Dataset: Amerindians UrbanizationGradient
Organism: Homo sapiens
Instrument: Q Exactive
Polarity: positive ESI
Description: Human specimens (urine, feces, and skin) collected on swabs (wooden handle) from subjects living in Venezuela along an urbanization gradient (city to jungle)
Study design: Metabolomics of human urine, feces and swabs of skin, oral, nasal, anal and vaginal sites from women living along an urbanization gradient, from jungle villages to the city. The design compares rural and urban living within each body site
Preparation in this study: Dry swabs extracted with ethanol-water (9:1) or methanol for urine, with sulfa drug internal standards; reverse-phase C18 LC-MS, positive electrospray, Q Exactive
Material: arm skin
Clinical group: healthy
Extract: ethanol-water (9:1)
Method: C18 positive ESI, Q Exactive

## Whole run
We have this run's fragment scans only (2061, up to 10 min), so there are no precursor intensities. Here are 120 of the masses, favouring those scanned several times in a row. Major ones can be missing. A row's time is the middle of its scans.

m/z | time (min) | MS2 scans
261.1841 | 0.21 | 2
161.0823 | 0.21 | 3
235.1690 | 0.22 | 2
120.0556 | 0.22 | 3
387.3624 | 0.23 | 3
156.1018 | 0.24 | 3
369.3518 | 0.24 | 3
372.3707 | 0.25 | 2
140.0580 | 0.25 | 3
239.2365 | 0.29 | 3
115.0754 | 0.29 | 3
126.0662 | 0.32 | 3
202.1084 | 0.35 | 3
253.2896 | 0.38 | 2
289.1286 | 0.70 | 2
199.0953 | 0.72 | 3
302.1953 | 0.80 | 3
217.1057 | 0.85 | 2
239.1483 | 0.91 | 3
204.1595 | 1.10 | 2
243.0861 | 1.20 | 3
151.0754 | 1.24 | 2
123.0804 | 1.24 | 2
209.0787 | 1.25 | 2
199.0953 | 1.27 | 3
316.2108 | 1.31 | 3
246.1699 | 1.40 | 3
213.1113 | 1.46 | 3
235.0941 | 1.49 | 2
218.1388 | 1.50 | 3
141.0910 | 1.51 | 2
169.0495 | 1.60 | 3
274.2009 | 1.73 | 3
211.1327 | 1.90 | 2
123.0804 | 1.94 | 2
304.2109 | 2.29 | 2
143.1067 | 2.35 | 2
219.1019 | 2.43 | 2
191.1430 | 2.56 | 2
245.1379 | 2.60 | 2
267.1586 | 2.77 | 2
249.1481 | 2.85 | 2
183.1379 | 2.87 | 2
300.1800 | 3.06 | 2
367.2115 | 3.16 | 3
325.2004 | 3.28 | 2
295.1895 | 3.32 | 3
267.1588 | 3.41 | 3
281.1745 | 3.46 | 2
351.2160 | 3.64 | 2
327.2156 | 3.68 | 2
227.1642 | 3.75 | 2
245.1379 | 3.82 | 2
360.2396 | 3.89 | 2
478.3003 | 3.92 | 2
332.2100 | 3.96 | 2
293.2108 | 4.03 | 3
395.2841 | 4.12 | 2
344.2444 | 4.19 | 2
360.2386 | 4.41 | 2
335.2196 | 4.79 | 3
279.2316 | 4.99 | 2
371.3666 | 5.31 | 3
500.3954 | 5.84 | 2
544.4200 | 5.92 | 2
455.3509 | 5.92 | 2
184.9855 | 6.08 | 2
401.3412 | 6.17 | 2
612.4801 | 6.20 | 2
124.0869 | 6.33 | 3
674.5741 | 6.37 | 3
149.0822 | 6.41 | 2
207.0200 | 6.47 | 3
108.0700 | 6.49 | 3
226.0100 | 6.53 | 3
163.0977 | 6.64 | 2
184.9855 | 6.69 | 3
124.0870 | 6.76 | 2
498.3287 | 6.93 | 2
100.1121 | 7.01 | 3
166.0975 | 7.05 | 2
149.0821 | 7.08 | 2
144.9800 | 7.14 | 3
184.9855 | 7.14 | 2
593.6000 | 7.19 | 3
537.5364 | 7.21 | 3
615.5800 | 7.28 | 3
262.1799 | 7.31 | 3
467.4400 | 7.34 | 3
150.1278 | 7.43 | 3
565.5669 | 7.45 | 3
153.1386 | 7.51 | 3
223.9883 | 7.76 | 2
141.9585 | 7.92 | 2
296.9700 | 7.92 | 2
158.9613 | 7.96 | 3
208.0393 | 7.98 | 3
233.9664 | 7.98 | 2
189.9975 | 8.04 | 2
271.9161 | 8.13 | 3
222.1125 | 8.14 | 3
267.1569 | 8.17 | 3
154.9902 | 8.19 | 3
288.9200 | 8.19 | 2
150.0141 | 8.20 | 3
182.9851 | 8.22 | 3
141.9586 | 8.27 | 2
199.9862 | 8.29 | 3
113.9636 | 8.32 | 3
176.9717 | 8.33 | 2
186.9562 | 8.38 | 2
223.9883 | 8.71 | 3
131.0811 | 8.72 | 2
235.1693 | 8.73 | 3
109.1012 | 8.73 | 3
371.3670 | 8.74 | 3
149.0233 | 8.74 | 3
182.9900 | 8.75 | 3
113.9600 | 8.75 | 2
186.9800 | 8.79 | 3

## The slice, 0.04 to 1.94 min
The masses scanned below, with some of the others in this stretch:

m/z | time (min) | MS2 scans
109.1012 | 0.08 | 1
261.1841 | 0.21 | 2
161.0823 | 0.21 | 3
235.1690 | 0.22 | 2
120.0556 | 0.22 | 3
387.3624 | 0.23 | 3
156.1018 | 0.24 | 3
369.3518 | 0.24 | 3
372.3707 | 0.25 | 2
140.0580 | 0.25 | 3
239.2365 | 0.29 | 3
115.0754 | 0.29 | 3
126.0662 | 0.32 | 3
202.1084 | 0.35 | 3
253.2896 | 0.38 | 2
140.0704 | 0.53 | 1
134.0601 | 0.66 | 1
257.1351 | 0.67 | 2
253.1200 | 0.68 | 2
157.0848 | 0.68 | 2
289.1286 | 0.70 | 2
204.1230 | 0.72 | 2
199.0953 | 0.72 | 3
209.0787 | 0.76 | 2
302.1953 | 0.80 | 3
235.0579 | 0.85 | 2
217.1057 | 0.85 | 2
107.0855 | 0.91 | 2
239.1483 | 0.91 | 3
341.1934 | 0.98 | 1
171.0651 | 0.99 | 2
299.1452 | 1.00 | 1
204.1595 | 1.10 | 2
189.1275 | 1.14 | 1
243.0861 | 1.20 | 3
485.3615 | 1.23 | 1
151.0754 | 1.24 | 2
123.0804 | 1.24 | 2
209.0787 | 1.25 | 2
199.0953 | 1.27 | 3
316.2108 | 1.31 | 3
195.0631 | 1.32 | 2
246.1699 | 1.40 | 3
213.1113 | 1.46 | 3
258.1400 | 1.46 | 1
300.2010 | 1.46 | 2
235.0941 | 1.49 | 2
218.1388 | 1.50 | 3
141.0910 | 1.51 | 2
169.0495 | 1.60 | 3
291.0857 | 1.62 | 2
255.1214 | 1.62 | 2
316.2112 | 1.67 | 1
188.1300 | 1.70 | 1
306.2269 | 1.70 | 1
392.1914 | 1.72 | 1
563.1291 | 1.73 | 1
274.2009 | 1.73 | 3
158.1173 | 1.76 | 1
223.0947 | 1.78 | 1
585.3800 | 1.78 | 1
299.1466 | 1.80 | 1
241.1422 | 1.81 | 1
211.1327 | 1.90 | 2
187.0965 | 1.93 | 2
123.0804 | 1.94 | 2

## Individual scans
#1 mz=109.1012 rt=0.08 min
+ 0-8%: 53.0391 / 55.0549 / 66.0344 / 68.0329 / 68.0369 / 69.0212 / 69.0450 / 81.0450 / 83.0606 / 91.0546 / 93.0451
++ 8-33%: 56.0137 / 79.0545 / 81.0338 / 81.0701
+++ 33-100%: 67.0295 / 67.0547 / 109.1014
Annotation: Ion formula C8H13+; adduct and structure open.

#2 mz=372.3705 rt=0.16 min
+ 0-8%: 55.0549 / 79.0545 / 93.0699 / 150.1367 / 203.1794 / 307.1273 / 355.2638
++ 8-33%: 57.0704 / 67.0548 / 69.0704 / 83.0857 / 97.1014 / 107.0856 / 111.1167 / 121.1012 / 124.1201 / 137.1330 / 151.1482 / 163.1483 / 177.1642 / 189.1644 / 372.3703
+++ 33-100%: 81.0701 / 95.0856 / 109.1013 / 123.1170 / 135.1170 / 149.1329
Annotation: Tentative composition C27H47+. Confidence 0.88. Class: Steroids and steroid derivatives. What was isolated is the M+1 isotope of that ion.

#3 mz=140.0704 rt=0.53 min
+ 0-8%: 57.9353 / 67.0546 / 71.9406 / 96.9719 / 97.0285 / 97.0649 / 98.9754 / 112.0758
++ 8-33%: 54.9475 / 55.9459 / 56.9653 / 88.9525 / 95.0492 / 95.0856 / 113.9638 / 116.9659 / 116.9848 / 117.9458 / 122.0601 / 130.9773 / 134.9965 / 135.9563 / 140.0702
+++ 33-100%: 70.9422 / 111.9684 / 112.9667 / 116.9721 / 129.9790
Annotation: Tentative composition C7H10NO2+. Some main peaks are unassigned, so the spectrum may be mixed.

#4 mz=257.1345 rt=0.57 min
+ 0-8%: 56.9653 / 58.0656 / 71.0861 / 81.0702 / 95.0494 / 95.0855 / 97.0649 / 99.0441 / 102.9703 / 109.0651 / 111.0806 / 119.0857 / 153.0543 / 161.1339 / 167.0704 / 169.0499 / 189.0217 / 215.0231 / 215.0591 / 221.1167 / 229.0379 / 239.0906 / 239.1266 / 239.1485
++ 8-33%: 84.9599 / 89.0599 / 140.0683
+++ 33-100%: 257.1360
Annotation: Small ions: 119.0857 C9H11+, 95.0855 C7H11+, 89.0599 C4H9O2+, 81.0702 C6H9+, 58.0656 C3H8N+. Commonly read as 89.0599 (polyethylene glycol unit), though other structures fit.

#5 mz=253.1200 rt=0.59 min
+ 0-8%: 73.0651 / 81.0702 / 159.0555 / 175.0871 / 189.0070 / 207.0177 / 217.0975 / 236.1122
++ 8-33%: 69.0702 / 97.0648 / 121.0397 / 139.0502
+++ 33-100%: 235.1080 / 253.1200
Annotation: Ion formula C12H22KO3+; adduct and structure open. This ion alone may not settle the call.

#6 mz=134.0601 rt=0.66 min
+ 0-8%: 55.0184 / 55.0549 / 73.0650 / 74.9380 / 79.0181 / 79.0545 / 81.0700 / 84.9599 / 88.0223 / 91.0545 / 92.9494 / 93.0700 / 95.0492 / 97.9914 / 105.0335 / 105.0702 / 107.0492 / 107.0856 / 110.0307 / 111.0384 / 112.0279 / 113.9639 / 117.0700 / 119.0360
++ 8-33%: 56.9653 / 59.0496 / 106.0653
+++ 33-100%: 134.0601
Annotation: C8H8NO+; most likely C8H7NO as [M+H]+. No structure assigned.

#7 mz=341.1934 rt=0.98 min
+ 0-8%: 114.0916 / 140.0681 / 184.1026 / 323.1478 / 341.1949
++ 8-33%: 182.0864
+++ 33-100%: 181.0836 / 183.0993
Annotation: Unassigned.

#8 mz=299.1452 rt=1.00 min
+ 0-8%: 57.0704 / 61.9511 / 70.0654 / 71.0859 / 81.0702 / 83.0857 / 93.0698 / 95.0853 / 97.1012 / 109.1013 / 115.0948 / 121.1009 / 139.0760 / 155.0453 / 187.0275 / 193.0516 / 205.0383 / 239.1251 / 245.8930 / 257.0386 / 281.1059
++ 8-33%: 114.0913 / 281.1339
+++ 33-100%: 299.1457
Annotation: Tentative composition C13H24NaO6+. A better scan would help confirm this.

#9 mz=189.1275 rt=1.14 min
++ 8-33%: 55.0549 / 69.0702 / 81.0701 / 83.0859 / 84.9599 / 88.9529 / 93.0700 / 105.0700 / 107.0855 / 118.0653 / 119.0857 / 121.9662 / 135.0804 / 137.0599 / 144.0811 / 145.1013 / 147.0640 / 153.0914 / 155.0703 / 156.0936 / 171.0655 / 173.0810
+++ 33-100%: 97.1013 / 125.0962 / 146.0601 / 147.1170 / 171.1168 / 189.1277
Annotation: Ion formula C13H17O+; adduct and structure open. A better scan would help confirm this. Confidence 0.97.
Annotated peaks: 55.0549 C4H7+; 69.0702 C5H9+; 81.0701 C6H9+; 83.0859 C6H11+; 93.0700 C7H9+ loss of C6H8O; 97.1013 C7H13+ loss of C6H4O; 105.0700 C8H9+ loss of C5H8O; 107.0855 C8H11+ loss of C5H6O; 119.0857 C9H11+ loss of C4H6O; 135.0804 C9H11O+ loss of C4H6; 145.1013 C11H13+ loss of C2H4O; 147.1170 C11H15+ loss of C2H2O; 156.0936 C12H12+•; 171.1168 C13H15+ loss of H2O; 189.1277 precursor

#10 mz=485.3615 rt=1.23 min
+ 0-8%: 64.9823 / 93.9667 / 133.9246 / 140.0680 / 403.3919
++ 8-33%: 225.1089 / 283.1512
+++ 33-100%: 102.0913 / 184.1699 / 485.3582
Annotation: [M+H]+ of C26H48N2O6; a weak lead is CC1(C)CC(OC(=O)CCC(=O)OC2CC(C)(C)N(CCO)C(C)(C)C2)CC(C)(C)N1CCO or something close to it. Confidence 0.52.
Annotated peaks: 102.0913 C5H12NO+; 184.1699 C11H22NO+; 225.1089 C7H17N2O6+; 485.3582 precursor
Ranked candidates for C26H48N2O6 [M+H]+: CC1(C)CC(OC(=O)CCC(=O)OC2CC(C)(C)N(CCO)C(C)(C)C2)CC(C)(C)N1CCO, p=0.39; CCON1C(C)(C)CC(OC(=O)CCC(=O)OC2CC(C)(C)N(OCC)C(C)(C)C2)CC1(C)C, p=0.06; none of these, p=0.55

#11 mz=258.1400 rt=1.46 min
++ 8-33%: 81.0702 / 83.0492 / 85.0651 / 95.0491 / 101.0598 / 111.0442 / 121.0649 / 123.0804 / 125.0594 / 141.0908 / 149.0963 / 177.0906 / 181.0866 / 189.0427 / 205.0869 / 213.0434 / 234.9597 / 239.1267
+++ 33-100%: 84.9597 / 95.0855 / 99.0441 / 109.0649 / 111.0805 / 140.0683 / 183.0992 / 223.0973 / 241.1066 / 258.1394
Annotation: Not annotated.

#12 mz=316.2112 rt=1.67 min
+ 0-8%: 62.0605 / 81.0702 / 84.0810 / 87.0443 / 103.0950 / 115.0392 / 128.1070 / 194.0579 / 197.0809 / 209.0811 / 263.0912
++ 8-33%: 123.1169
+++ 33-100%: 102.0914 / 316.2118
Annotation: C16H30NO5+; most likely C16H29NO5 as [M+H]+. No structure assigned. Confidence 0.89. Class: Fatty Acyls.
Annotated peaks: 62.0605 C2H8NO+; 81.0702 C6H9+; 102.0914 C5H12NO+; 123.1169 C9H15+; 316.2118 precursor
Ranked candidates for C16H29NO5 [M+H]+: COC(=O)CCC(=O)OCCN1C(C)(C)CC(O)CC1(C)C, p=0.11; CC1(C)CC(OC(=O)CCCC(=O)O)CC(C)(C)N1CCO (in silico), p=0.03; COC(=O)CCC(=O)OC1CC(C)(C)N(CCO)C(C)(C)C1 (in silico), p=0.03; none of these, p=0.83

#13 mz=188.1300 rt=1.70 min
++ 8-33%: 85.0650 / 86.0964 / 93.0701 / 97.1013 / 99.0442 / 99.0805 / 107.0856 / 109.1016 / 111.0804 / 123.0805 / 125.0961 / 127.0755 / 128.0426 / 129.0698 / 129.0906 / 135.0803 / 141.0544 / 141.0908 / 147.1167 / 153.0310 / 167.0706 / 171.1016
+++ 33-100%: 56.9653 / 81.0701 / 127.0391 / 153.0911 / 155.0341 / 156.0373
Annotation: Small ions: 147.1167 C11H15+, 129.0698 C10H9+, 127.0755 C7H11O2+, 109.1016 C8H13+, 99.0805 C6H11O+, 99.0442 C5H7O2+, 97.1013 C7H13+, 86.0964 C5H12N+, 85.0650 C5H9O+, 81.0701 C6H9+.

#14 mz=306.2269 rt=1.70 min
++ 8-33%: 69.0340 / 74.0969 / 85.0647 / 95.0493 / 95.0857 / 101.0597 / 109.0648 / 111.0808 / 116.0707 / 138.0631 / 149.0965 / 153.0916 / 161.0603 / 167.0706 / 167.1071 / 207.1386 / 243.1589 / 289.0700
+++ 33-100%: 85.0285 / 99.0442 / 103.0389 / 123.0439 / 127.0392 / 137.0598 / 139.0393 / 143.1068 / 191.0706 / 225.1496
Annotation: Tentative composition C15H32NO5+. A better scan would help confirm this. Confidence 0.75.
Annotated peaks: 69.0340 C4H5O+; 85.0285 C4H5O2+; 85.0647 C5H9O+; 95.0493 C6H7O+; 95.0857 C7H11+; 99.0442 C5H7O2+; 101.0597 C5H9O2+; 103.0389 C4H7O3+; 109.0648 C7H9O+; 111.0808 C7H11O+; 123.0439 C7H7O2+; 127.0392 C6H7O3+; 137.0598 C8H9O2+; 139.0393 C7H7O3+; 143.1068 C8H15O2+; 149.0965 C10H13O+; 153.0916 C9H13O2+; 167.0706 C9H11O3+; 167.1071 C10H15O2+; 207.1386 C13H19O2+; 225.1496 C13H21O3+; 243.1589 C13H23O4+

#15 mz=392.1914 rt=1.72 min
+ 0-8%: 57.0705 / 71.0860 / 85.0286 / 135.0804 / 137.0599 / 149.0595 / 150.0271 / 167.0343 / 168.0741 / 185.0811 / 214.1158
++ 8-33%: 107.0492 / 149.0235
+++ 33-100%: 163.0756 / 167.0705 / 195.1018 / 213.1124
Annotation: [M+NH4]+ of C17H26O9; a weak lead is Dihydrosyringin, COc1cc(CCCO)cc(OC)c1OC1OC(CO)C(O)C(O)C1O or something close to it. Confidence 0.62. Class: Organooxygen compounds.
Annotated peaks: 85.0286 C4H5O2+; 107.0492 C7H7O+; 135.0804 C9H11O+; 137.0599 C8H9O2+; 149.0235 C8H5O3+; 163.0756 C10H11O2+; 167.0705 C9H11O3+; 195.1018 C11H15O3+; 213.1124 C11H17O4+

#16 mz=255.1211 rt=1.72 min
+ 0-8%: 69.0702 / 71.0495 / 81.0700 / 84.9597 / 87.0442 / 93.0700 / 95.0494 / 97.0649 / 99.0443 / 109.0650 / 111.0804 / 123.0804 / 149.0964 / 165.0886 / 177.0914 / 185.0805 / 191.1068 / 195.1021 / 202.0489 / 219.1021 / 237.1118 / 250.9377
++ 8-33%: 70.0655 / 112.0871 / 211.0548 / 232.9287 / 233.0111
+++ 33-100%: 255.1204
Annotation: Mass differences fit H2O to 237.1118. Small ions: 149.0964 C10H13O+, 109.0650 C7H9O+, 99.0443 C5H7O2+, 97.0649 C6H9O+, 95.0494 C6H7O+, 93.0700 C7H9+, 87.0442 C4H7O2+, 81.0700 C6H9+, 71.0495 C4H7O+, 70.0655 C4H8N+, 69.0702 C5H9+. Commonly read as 70.0655 (proline immonium), though other structures fit.

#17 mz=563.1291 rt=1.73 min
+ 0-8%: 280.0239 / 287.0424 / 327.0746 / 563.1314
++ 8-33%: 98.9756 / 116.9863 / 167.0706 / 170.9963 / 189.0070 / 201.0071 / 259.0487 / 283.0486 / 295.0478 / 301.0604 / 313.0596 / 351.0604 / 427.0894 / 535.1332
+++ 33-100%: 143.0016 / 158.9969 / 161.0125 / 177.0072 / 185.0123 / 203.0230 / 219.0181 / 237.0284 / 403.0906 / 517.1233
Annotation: Ranked ion formulas (unconfirmed): C19H33O15P2+ 0.33. Mass differences fit CO to 535.1332, CH2O2 to 517.1233.

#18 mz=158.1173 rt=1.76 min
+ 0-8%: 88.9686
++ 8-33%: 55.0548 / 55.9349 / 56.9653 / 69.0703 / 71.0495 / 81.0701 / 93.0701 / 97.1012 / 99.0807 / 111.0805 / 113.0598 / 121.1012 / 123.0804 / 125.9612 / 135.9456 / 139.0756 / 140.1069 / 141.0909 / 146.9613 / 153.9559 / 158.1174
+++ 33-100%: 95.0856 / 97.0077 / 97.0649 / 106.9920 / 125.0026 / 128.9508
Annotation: Ion formula C8H16NO2+; adduct and structure open.

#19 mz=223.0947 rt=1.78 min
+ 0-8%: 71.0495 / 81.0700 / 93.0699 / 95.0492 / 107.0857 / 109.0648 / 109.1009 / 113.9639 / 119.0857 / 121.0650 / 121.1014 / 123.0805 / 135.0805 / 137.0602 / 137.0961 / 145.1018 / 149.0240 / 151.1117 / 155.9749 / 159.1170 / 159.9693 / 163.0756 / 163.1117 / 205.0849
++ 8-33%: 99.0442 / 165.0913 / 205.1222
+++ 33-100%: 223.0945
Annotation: Tentative composition C10H16NaO4+. Confidence 0.63.
Annotated peaks: 71.0495 C4H7O+; 81.0700 C6H9+; 93.0699 C7H9+; 95.0492 C6H7O+; 99.0442 C5H7O2+; 107.0857 C8H11+; 109.0648 C7H9O+; 109.1009 C8H13+; 119.0857 C9H11+; 121.0650 C8H9O+; 135.0805 C9H11O+; 137.0602 C8H9O2+; 137.0961 C9H13O+ loss of CH3NaO3; 163.0756 C10H11O2+; 165.0913 C10H13O2+; 223.0945 precursor

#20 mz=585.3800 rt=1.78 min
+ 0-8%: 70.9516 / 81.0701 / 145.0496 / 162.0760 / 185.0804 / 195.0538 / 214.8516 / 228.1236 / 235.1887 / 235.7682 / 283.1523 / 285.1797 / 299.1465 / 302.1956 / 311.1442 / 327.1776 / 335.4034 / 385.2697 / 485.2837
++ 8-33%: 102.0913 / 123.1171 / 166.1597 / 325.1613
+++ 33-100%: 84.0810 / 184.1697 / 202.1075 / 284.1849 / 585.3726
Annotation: Small ions: 166.1597 C11H20N+, 123.1171 C9H15+, 84.0810 C5H10N+, 81.0701 C6H9+. Commonly read as 84.0810 (lysine or pipecolate immonium), though other structures fit.

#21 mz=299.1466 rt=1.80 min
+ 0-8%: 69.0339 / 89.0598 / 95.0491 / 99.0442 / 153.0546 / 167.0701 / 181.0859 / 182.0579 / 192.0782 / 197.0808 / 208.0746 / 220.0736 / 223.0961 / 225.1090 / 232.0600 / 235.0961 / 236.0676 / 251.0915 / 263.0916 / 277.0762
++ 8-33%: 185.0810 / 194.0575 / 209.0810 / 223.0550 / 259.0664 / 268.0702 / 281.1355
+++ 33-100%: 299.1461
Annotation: Tentative composition C13H24NaO6+.

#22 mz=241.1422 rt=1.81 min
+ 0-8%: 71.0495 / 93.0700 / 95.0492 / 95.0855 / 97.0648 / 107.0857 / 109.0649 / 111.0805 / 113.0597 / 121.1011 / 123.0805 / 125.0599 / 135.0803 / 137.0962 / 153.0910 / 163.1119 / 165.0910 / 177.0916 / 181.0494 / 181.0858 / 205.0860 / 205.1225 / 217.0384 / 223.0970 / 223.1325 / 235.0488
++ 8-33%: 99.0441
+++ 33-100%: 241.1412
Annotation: Ranked ion formulas (unconfirmed): C13H21O4+ 0.76. Top candidate: [M+H]+ of C13H20O4. If C13H21O4+: assigned ions: 223.1325 C13H19O3+, 205.1225 C13H17O2+, 181.0858 C10H13O3+, 177.0916 C11H13O2+, 165.0910 C10H13O2+, 163.1119 C11H15O+, 153.0910 C9H13O2+, 137.0962 C9H13O+, 135.0803 C9H11O+, 125.0599 C7H9O2+, 113.0597 C6H9O2+, 111.0805 C7H11O+, 109.0649 C7H9O+, 107.0857 C8H11+, 99.0441 C5H7O2+, 97.0648 C6H9O+, 95.0855 C7H11+, 95.0492 C6H7O+, 93.0700 C7H9+, 71.0495 C4H7O+. Mass differences fit H2O to 223.1325, C6H10O4 to 95.0855.

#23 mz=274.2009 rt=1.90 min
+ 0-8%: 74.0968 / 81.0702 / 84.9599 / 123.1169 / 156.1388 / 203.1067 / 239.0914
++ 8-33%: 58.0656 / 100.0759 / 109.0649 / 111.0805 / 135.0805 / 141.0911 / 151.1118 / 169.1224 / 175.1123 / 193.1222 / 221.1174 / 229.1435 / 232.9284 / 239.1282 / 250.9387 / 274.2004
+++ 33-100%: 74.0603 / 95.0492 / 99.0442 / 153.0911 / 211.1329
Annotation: Tentative composition C14H28NO4+. A better scan would help confirm this. Confidence 0.76.
Annotated peaks: 58.0656 C3H8N+; 74.0603 C3H8NO+; 74.0968 C4H12N+; 81.0702 C6H9+; 95.0492 C6H7O+; 99.0442 C5H7O2+; 100.0759 C5H10NO+; 109.0649 C7H9O+; 111.0805 C7H11O+; 123.1169 C9H15+; 135.0805 C9H11O+; 141.0911 C8H13O2+; 156.1388 C9H18NO+; 169.1224 C10H17O2+; 175.1123 C12H15O+; 193.1222 C12H17O2+; 211.1329 C12H19O3+; 229.1435 C12H21O4+ loss of C2H7N; 274.2004 precursor

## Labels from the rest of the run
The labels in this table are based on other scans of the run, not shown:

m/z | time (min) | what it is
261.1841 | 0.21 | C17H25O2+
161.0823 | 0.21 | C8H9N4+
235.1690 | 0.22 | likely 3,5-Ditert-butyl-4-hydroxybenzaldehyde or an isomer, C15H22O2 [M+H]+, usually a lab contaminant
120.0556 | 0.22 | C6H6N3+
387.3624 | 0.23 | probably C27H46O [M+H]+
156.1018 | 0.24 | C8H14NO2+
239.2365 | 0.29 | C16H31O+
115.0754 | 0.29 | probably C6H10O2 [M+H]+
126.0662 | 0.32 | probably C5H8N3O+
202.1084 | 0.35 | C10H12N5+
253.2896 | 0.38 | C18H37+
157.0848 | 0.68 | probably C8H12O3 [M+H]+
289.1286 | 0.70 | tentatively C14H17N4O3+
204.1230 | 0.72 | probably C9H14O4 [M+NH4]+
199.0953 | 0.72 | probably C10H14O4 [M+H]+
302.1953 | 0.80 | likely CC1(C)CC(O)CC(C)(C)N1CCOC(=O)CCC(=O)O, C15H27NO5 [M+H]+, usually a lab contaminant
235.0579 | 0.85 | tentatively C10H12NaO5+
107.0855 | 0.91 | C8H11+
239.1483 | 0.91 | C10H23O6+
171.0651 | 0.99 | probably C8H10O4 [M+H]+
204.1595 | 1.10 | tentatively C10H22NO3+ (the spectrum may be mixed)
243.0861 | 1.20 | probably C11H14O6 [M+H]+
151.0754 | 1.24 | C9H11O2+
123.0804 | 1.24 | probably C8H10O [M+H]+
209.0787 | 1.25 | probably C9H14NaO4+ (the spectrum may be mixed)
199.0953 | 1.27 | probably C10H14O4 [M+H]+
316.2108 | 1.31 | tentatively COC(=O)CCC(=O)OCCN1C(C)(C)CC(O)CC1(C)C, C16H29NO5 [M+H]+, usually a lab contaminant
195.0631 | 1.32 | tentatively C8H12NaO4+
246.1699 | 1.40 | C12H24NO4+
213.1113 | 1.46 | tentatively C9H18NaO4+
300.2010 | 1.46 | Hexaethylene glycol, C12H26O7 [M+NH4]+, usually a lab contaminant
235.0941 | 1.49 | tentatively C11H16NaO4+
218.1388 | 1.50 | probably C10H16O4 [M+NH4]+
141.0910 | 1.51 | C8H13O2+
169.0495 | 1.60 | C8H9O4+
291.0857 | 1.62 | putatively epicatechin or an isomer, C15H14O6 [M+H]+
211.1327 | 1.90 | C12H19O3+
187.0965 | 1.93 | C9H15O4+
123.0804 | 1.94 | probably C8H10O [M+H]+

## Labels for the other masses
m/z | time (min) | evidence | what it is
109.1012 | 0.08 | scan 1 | probably C8H13+
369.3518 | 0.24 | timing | probably [M+H-H2O]+ of the molecule that gives 387.3624 (C27H46O)
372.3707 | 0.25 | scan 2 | perhaps an isotope peak of C27H47+
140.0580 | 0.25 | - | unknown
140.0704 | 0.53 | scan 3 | tentatively C7H10NO2+ (the spectrum may be mixed)
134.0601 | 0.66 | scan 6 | probably C8H7NO [M+H]+
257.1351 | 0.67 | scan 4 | unknown
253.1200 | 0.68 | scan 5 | probably C12H22KO3+
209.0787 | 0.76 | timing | probably [M+Na]+ of the molecule that gives 204.1230 (C9H14O4)
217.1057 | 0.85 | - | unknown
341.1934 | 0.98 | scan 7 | unknown
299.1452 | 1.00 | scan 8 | tentatively C13H24NaO6+
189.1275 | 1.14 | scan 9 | probably C13H17O+
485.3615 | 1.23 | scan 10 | tentatively CC1(C)CC(OC(=O)CCC(=O)OC2CC(C)(C)N(CCO)C(C)(C)C2)CC(C)(C)N1CCO or an isomer, C26H48N2O6 [M+H]+, usually a lab contaminant
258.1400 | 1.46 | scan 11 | unknown
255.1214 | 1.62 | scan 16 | unknown
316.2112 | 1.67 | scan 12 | probably C16H29NO5 [M+H]+
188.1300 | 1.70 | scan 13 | unknown
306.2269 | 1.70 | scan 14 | tentatively C15H32NO5+
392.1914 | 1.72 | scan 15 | tentatively Dihydrosyringin or an isomer, C17H26O9 [M+NH4]+
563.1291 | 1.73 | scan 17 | unknown
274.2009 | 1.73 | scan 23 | tentatively C14H28NO4+
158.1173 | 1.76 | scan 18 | probably C8H16NO2+
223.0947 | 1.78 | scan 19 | tentatively C10H16NaO4+
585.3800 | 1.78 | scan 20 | unknown
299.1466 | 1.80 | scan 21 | tentatively C13H24NaO6+
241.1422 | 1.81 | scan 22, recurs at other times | unknown (perhaps background, or a peak's tail)

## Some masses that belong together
- At 0.23 min, 2 masses probably come from one molecule, C27H46O: 387.3624 [M+H]+ and 369.3518 [M+H-H2O]+.
- At 0.72 min, 2 masses probably come from one molecule, C9H14O4: 204.1230 [M+NH4]+ and 209.0787 [M+Na]+.